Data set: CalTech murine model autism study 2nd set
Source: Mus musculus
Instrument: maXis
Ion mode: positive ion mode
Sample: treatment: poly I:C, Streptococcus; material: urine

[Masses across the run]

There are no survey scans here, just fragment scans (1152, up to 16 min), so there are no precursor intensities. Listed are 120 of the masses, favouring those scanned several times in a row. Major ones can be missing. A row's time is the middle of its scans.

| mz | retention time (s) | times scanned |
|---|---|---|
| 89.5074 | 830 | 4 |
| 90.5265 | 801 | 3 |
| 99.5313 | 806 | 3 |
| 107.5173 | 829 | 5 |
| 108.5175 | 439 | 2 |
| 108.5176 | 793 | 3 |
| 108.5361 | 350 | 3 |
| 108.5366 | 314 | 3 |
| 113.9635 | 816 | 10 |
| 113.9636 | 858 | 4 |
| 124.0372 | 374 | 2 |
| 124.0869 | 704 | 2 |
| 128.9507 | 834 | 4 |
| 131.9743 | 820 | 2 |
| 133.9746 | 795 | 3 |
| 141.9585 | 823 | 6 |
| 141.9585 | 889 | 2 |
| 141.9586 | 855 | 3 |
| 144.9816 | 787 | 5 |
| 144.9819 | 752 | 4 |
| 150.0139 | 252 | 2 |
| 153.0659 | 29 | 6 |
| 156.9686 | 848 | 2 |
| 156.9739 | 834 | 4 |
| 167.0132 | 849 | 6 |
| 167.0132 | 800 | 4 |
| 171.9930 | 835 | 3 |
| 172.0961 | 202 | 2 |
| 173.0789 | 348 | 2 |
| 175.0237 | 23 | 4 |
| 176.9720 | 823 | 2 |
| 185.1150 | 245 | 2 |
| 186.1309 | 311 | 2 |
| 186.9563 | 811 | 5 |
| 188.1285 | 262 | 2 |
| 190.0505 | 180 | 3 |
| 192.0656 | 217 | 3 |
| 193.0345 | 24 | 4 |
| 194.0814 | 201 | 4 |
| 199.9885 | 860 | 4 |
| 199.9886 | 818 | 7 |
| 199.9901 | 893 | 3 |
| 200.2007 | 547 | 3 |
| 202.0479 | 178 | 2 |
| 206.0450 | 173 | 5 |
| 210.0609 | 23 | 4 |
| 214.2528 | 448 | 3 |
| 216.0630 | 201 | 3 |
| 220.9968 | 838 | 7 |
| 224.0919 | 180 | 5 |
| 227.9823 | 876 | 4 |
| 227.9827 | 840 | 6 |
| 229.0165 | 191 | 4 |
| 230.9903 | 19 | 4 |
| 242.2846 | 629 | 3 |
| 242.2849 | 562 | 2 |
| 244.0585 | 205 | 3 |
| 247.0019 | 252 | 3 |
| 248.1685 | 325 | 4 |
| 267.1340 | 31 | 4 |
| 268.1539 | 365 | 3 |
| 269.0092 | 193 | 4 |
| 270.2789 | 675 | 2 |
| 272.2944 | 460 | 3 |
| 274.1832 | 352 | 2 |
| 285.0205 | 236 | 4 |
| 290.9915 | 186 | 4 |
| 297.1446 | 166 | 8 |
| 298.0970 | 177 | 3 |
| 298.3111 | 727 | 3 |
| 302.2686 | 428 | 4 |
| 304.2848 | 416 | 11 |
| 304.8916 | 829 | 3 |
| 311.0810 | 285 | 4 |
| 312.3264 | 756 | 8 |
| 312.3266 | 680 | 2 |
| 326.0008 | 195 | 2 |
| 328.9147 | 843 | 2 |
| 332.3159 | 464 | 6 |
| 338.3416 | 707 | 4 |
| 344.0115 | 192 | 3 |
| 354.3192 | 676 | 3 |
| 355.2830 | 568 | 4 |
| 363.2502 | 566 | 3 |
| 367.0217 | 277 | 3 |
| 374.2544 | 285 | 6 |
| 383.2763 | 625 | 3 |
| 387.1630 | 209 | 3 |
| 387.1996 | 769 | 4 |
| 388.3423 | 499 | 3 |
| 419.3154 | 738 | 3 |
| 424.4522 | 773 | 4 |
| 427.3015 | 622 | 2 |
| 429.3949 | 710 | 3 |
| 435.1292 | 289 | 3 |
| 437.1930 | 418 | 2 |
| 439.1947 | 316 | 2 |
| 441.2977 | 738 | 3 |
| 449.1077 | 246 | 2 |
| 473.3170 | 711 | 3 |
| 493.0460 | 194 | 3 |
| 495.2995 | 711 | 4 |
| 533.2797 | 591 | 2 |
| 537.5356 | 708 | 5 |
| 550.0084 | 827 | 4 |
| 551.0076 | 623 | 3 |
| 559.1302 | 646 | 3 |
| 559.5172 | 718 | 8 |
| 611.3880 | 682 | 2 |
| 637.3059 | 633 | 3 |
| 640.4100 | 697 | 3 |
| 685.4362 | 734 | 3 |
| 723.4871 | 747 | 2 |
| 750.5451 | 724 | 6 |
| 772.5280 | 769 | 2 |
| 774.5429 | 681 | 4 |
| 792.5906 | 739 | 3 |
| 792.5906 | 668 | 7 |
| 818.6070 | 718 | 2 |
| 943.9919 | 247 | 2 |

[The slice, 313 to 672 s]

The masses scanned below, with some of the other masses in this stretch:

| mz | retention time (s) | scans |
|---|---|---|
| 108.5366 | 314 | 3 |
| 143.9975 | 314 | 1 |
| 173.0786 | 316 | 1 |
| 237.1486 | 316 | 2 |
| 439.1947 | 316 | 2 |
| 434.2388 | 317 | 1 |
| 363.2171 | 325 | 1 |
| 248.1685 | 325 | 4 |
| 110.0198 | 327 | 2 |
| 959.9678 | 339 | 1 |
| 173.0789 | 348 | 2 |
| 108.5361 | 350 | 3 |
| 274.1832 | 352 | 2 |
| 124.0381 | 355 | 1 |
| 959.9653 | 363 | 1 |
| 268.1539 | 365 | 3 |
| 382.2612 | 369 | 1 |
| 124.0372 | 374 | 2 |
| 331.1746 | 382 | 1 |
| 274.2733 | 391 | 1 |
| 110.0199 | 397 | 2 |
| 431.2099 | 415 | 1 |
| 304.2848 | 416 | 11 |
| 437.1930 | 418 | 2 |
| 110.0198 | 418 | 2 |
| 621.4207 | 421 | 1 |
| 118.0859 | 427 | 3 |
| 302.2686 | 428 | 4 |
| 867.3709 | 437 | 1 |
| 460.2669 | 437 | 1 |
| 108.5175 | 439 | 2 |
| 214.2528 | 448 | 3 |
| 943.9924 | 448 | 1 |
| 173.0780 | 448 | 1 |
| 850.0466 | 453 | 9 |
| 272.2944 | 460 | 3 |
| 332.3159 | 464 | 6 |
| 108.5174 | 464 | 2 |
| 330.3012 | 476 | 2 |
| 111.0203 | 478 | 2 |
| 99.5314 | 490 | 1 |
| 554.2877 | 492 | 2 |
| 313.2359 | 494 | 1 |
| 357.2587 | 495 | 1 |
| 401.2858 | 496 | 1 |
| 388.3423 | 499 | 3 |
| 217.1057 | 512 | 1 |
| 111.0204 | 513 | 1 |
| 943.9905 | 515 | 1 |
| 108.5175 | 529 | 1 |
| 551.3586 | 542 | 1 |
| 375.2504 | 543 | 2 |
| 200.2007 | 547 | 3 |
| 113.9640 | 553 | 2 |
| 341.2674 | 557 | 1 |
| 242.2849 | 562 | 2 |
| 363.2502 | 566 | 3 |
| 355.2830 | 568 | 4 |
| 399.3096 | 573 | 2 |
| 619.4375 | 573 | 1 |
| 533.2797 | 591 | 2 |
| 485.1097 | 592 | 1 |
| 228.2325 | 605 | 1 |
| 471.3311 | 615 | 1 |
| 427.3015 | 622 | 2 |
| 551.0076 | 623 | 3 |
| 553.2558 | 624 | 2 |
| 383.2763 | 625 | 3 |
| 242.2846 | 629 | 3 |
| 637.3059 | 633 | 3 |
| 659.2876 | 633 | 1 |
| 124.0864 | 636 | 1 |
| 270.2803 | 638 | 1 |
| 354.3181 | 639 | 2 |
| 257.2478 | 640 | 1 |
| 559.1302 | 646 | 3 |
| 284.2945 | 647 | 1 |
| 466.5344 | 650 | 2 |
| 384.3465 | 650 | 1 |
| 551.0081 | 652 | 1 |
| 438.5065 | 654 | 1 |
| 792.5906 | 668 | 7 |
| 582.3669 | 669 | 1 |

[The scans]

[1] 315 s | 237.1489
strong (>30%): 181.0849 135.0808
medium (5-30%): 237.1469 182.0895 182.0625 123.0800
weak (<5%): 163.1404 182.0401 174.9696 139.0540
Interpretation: Ion formula probably C14H21O3+. A better scan would help confirm this. (p = 0.79)

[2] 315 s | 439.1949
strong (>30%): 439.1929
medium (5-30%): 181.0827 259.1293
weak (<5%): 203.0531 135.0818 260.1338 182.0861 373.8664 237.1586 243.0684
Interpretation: Losses from the precursor: C6H12O6 to 259.1293. Assigned product ions: 259.1293 C14H20NaO3+, 203.0531 C6H12NaO6+, 181.0827 C8H14NaO3+, 135.0818 C9H11O+. Ion formula probably C20H32NaO9+.

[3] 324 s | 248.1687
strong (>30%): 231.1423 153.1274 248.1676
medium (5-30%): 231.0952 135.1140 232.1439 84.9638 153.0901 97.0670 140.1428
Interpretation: Losses from the precursor: NH3 to 231.1423. Ion formula probably C12H26NO2S+. Another ion of the same compound would help confirm this. (p = 0.65)

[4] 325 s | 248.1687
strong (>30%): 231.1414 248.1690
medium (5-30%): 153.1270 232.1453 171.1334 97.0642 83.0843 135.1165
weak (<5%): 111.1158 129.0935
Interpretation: Losses from the precursor: NH3 to 231.1414. Ion formula probably C12H26NO2S+. Another ion of the same compound would help confirm this. (p = 0.70)

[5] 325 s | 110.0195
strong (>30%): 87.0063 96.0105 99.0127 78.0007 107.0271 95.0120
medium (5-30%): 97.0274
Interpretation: Reads as inorganic or metal-containing ion. (p = 0.81)

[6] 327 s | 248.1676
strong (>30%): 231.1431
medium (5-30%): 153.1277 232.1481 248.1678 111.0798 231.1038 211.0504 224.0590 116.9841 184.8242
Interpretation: Ion formula probably C12H26NO2S+. A better scan would help confirm this. (p = 0.79)

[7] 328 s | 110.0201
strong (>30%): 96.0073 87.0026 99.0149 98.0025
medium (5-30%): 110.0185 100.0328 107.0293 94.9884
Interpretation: Reads as inorganic or metal-containing ion. A better scan would help confirm this. (p = 0.80)

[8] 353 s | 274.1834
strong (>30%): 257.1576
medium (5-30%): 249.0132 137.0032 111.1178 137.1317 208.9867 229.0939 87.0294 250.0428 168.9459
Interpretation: Losses from the precursor: NH3 to 257.1576. Fragments: 257.1576 C14H25O2S+, 137.1317 C10H17+, 111.1178 C8H15+. Ion formula probably C14H28NO2S+. (p = 0.52)

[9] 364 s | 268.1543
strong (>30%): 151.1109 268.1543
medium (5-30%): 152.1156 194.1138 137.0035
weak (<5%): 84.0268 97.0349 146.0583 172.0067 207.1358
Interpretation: Formula candidates: C14H22NO4+ 0.23.

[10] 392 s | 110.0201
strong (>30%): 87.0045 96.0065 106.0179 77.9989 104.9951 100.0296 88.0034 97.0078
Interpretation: Reads as inorganic or metal-containing ion. A better scan would help confirm this. (p = 0.76)

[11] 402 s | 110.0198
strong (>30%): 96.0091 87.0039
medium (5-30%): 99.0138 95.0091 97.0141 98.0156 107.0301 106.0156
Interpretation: Reads as inorganic or metal-containing ion. A better scan would help confirm this. (p = 0.79)

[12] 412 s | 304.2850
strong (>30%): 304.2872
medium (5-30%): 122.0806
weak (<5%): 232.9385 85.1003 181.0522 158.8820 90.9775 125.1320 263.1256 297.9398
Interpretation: Fragment formulas: 125.1320 C9H17+, 122.0806 C4H12NO3+, 85.1003 C6H13+. Ion formula probably C17H38NO3+.

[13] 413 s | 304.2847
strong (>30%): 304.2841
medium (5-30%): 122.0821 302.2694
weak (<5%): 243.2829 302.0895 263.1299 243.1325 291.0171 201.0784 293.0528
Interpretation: Ion formula probably C17H38NO3+.

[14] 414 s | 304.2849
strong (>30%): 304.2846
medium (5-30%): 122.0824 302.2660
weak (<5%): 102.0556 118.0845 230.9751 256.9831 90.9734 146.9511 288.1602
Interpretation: Fragment formulas: 122.0824 C4H12NO3+, 102.0556 C4H8NO2+. Ion formula probably C17H38NO3+. (p = 0.68)

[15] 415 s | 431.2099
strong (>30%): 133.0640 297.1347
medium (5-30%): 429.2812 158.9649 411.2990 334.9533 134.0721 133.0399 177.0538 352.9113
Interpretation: Ion formula probably C24H31O7+. A better scan would help confirm this. (p = 0.84)

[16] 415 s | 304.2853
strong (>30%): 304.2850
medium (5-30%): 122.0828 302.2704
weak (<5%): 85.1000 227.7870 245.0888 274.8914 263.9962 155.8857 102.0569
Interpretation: Ion formula probably C17H38NO3+.

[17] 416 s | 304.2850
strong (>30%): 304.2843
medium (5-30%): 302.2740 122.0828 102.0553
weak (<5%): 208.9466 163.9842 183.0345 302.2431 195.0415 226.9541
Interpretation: Ion formula probably C17H38NO3+. A better scan would help confirm this.

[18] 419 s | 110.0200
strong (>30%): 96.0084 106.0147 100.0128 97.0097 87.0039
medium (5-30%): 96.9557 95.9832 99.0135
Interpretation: Reads as inorganic or metal-containing ion. A better scan would help confirm this. (p = 0.77)

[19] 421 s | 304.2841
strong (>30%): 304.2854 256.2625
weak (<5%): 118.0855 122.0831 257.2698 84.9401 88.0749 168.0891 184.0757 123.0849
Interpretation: Ion formula probably C17H38NO3+. A better scan would help confirm this. (p = 0.87)

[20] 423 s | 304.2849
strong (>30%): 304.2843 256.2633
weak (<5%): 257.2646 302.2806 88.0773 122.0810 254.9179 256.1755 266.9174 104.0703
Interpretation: Ion formula probably C17H38NO3+. A better scan would help confirm this. (p = 0.87)

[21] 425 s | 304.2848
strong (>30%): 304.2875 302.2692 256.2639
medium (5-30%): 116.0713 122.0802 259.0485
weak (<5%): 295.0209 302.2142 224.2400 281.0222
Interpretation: Ion formula probably C17H38NO3+. (p = 0.83).
Structure candidates for C17H37NO3 [M+H]+, most likely first: N,N-bis(2-hydroxyethyl)tridecan-1-amine oxide, CCCCCCCCCCCCC[N+]([O-])(CCO)CCO 29%; none of these 71%

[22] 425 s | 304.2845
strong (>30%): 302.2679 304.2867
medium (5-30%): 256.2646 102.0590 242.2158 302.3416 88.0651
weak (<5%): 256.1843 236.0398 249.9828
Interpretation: Ion formula probably C17H38NO3+. A better scan would help confirm this.

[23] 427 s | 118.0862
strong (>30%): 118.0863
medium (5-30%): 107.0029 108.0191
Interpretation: Ion formula probably C5H12NO2+. A better scan would help confirm this.

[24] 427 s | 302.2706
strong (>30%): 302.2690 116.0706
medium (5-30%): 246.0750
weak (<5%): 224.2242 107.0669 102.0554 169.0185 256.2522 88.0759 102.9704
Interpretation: Losses from the precursor: C6H6 to 224.2242. Ion C17H36NO3+, likely [M+H]+ of C17H35NO3; structure open. A better scan would help confirm this. (p = 0.75)

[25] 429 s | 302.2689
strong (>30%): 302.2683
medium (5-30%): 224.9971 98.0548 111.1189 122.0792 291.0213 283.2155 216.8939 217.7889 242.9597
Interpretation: Ion formula probably C17H36NO3+. A better scan would help confirm this.

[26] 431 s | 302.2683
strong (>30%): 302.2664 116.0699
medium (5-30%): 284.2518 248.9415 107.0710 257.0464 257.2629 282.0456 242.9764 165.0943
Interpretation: Not annotated.

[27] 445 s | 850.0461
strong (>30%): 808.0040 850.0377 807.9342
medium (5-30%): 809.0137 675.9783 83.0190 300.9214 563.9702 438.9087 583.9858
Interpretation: Losses from the precursor: C3H6 to 808.0040.

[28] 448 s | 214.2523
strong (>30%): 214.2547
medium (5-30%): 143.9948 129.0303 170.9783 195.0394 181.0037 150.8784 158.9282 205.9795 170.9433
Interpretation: Ion formula probably C14H32N+. A better scan would help confirm this.

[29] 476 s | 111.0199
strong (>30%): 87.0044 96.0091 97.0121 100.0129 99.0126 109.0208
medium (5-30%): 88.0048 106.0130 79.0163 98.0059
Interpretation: Unknown.

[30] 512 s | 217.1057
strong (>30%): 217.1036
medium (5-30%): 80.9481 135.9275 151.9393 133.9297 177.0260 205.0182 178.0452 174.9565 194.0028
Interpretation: Unknown.

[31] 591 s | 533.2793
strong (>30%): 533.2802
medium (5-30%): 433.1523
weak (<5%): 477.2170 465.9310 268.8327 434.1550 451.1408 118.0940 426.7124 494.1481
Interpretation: Losses from the precursor: C4H8 to 477.2170. Assigned ions: 477.2170 C31H29N2O3+, 433.1523 C28H21N2O3+. Likely 2-Anilino-3-methyl-6-(dibutylamino)fluoran, CCCCN(CCCC)c1ccc2c(c1)Oc1cc(C)c(Nc3ccccc3)cc1C21OC(=O)c2ccccc21 or a close isomer (C35H36N2O3, [M+H]+).

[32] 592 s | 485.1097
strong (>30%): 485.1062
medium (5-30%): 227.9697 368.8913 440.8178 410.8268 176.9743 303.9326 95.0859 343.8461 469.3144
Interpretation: Unknown.

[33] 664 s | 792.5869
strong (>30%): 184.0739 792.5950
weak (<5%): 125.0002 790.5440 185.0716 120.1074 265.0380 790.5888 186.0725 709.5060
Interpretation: Fragment formulas: 184.0739 C5H15NO4P+, 125.0002 C2H6O4P+. ether phosphatidylcholine; PC O-38:6; C46H82NO7P; [M+H]+.

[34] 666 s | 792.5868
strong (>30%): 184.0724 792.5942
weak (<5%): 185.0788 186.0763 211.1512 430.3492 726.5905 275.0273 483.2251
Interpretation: Lipid: PC O-38:6 (C46H82NO7P, [M+H]+).

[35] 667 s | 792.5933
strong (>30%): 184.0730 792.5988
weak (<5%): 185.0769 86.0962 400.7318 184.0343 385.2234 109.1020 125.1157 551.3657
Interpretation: [M+H]+ of PC O-38:6, C46H82NO7P (rule-based lipid annotation). Sum composition; the individual chains are not resolved.

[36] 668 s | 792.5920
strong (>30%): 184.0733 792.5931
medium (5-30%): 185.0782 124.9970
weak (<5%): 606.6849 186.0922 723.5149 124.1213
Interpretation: [M+H]+ of PC O-38:6, C46H82NO7P (rule-based lipid annotation).

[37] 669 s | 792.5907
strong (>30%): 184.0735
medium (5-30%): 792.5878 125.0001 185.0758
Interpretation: Fragment formulas: 184.0735 C5H15NO4P+, 125.0001 C2H6O4P+. Level 3: PC O-38:6 | C46H82NO7P | [M+H]+.

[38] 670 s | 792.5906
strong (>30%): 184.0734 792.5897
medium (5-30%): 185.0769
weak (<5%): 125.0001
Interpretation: Lipid: PC O-38:6 (C46H82NO7P, [M+H]+).

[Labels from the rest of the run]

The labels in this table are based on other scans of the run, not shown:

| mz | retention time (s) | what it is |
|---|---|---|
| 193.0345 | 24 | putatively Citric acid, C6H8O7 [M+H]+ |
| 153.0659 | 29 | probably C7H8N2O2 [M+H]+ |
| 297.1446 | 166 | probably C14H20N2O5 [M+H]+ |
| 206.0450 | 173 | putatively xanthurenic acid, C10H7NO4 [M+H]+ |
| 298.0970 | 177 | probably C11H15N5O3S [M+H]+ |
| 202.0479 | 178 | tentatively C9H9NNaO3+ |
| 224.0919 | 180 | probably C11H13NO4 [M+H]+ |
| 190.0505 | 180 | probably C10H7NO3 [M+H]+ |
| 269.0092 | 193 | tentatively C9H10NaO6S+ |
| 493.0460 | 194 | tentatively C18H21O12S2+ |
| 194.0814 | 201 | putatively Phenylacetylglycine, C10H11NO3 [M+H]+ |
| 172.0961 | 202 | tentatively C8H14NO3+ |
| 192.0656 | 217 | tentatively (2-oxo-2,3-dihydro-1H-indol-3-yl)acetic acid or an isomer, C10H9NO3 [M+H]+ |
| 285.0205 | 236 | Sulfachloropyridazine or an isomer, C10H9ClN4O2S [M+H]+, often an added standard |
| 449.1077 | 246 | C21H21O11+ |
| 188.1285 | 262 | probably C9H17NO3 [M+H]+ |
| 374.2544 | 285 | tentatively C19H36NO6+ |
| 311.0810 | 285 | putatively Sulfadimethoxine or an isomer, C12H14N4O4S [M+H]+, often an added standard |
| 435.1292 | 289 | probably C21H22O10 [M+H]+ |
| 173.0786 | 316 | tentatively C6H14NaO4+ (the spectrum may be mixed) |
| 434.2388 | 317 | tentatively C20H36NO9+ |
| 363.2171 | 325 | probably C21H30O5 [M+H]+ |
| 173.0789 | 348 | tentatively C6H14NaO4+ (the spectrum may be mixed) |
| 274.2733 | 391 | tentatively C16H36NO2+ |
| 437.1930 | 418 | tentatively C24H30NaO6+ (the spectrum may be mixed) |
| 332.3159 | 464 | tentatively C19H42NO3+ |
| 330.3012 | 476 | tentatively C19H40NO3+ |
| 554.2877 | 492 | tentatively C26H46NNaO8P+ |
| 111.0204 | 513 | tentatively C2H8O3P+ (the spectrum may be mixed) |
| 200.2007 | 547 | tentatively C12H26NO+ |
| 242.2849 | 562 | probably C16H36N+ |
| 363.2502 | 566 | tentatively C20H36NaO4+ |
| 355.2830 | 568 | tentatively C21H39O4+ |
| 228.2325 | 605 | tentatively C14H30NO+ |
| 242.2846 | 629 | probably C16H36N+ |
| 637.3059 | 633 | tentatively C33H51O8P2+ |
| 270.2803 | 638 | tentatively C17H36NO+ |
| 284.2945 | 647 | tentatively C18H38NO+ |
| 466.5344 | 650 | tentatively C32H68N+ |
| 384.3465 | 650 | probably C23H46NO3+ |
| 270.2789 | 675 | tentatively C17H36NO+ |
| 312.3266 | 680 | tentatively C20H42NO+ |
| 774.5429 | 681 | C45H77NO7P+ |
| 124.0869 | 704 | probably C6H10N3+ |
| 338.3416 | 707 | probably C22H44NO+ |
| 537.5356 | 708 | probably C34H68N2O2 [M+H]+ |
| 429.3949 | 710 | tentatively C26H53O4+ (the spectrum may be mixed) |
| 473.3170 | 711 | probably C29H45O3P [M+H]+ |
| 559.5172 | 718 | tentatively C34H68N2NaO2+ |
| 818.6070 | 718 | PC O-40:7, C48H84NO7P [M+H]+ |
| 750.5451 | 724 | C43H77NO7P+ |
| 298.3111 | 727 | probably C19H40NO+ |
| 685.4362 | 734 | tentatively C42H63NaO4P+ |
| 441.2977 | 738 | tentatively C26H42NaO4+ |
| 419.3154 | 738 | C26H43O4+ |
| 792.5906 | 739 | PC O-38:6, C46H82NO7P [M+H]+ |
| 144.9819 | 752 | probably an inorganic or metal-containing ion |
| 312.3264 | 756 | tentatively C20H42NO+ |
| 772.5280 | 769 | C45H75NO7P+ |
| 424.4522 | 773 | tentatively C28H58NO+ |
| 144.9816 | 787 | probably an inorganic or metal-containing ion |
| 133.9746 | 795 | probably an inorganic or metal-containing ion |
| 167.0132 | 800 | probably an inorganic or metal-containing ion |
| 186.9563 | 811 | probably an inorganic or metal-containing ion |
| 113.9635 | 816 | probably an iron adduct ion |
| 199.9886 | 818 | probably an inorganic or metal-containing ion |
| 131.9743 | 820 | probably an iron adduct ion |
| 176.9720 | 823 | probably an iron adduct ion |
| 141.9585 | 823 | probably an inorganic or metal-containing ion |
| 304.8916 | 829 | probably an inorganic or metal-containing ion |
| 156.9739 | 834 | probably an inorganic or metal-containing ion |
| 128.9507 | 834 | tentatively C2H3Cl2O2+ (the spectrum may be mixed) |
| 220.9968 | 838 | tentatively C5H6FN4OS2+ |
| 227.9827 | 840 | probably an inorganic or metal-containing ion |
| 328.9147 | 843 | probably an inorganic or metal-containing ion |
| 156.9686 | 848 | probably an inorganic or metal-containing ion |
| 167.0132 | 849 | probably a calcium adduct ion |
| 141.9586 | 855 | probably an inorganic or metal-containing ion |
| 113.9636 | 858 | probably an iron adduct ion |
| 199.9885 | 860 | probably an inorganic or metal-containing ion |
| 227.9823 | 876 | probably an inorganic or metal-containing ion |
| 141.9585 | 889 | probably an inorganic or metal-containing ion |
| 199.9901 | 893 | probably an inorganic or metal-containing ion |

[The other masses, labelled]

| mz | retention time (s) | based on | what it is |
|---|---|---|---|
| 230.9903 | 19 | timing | probably [M+K]+ of the molecule that gives 193.0345 (putatively Citric acid) |
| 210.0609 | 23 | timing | probably [M+NH4]+ of the molecule that gives 193.0345 (putatively Citric acid) |
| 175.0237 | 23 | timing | probably [M+H-H2O]+ of the molecule that gives 193.0345 (putatively Citric acid) |
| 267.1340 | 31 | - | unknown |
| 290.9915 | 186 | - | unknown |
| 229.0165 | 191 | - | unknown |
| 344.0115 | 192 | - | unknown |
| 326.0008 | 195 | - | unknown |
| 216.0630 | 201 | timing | probably [M+Na]+ of the molecule that gives 194.0814 (putatively Phenylacetylglycine) |
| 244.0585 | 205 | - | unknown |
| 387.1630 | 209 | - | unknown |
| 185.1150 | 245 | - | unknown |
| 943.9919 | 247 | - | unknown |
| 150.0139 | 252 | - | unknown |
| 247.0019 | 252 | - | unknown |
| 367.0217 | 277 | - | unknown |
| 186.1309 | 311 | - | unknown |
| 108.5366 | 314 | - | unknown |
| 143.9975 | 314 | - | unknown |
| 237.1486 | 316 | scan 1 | tentatively C14H21O3+ |
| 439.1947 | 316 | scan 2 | tentatively C20H32NaO9+ |
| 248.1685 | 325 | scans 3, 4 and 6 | tentatively C12H26NO2S+ |
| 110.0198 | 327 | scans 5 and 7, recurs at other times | probably an inorganic or metal-containing ion (perhaps background, or a peak's tail) |
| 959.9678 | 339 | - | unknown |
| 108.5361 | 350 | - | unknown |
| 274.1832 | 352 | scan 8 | tentatively C14H28NO2S+ |
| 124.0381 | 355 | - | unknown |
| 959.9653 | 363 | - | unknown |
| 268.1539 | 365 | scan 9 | unknown |
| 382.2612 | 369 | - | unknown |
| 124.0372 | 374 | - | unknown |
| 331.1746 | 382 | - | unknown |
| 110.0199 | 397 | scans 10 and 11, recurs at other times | probably an inorganic or metal-containing ion (perhaps background, or a peak's tail) |
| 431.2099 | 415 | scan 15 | tentatively C24H31O7+ |
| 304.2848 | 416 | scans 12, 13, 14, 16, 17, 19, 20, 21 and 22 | tentatively C17H38NO3+ |
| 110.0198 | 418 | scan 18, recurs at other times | probably an inorganic or metal-containing ion (perhaps background, or a peak's tail) |
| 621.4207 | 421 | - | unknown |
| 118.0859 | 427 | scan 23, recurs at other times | tentatively C5H12NO2+ (perhaps background, or a peak's tail) |
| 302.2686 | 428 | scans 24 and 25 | probably C17H35NO3 [M+H]+ |
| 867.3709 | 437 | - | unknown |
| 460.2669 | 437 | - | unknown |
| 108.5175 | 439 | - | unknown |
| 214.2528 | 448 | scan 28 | tentatively C14H32N+ |
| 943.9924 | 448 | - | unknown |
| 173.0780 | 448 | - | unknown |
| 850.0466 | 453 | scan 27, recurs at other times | unknown (perhaps background, or a peak's tail) |
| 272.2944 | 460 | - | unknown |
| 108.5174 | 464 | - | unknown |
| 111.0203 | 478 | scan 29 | unknown |
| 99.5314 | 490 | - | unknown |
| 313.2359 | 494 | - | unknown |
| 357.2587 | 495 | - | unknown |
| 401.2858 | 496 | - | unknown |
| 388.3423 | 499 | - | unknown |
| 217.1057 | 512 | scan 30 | unknown |
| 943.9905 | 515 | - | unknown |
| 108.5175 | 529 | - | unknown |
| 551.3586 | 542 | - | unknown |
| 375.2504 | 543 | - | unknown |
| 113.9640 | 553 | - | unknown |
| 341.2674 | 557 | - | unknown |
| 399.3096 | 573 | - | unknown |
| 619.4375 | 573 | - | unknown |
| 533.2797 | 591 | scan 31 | likely 2-Anilino-3-methyl-6-(dibutylamino)fluoran or an isomer, C35H36N2O3 [M+H]+, usually a lab contaminant |
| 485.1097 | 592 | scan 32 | unknown |
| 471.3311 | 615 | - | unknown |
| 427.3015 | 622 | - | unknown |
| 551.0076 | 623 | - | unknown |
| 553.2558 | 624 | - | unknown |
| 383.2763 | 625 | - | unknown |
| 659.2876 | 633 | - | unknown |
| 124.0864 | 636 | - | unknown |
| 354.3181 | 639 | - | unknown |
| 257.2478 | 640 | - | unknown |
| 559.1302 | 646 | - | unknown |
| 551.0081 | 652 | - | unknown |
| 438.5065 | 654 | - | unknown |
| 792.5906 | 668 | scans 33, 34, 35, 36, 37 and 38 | PC O-38:6, C46H82NO7P [M+H]+ |
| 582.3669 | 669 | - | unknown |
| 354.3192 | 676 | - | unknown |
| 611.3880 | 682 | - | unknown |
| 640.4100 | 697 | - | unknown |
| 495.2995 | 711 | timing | probably [M+Na]+ of the molecule that gives 473.3170 (C29H45O3P) |
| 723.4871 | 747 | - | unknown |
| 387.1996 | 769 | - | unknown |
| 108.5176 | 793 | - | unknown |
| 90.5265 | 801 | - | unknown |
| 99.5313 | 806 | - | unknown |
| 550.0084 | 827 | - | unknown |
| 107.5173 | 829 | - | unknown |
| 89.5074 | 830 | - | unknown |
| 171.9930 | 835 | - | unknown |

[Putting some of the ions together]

- At 24 s, 4 masses probably come from one molecule, putatively Citric acid (C6H8O7): 193.0345 [M+H]+, 210.0609 [M+NH4]+, 230.9903 [M+K]+ and 175.0237 [M+H-H2O]+.
- At 201 s, 2 masses probably come from one molecule, putatively Phenylacetylglycine (C10H11NO3): 194.0814 [M+H]+ and 216.0630 [M+Na]+.
- At 711 s, 2 masses probably come from one molecule, C29H45O3P: 473.3170 [M+H]+ and 495.2995 [M+Na]+.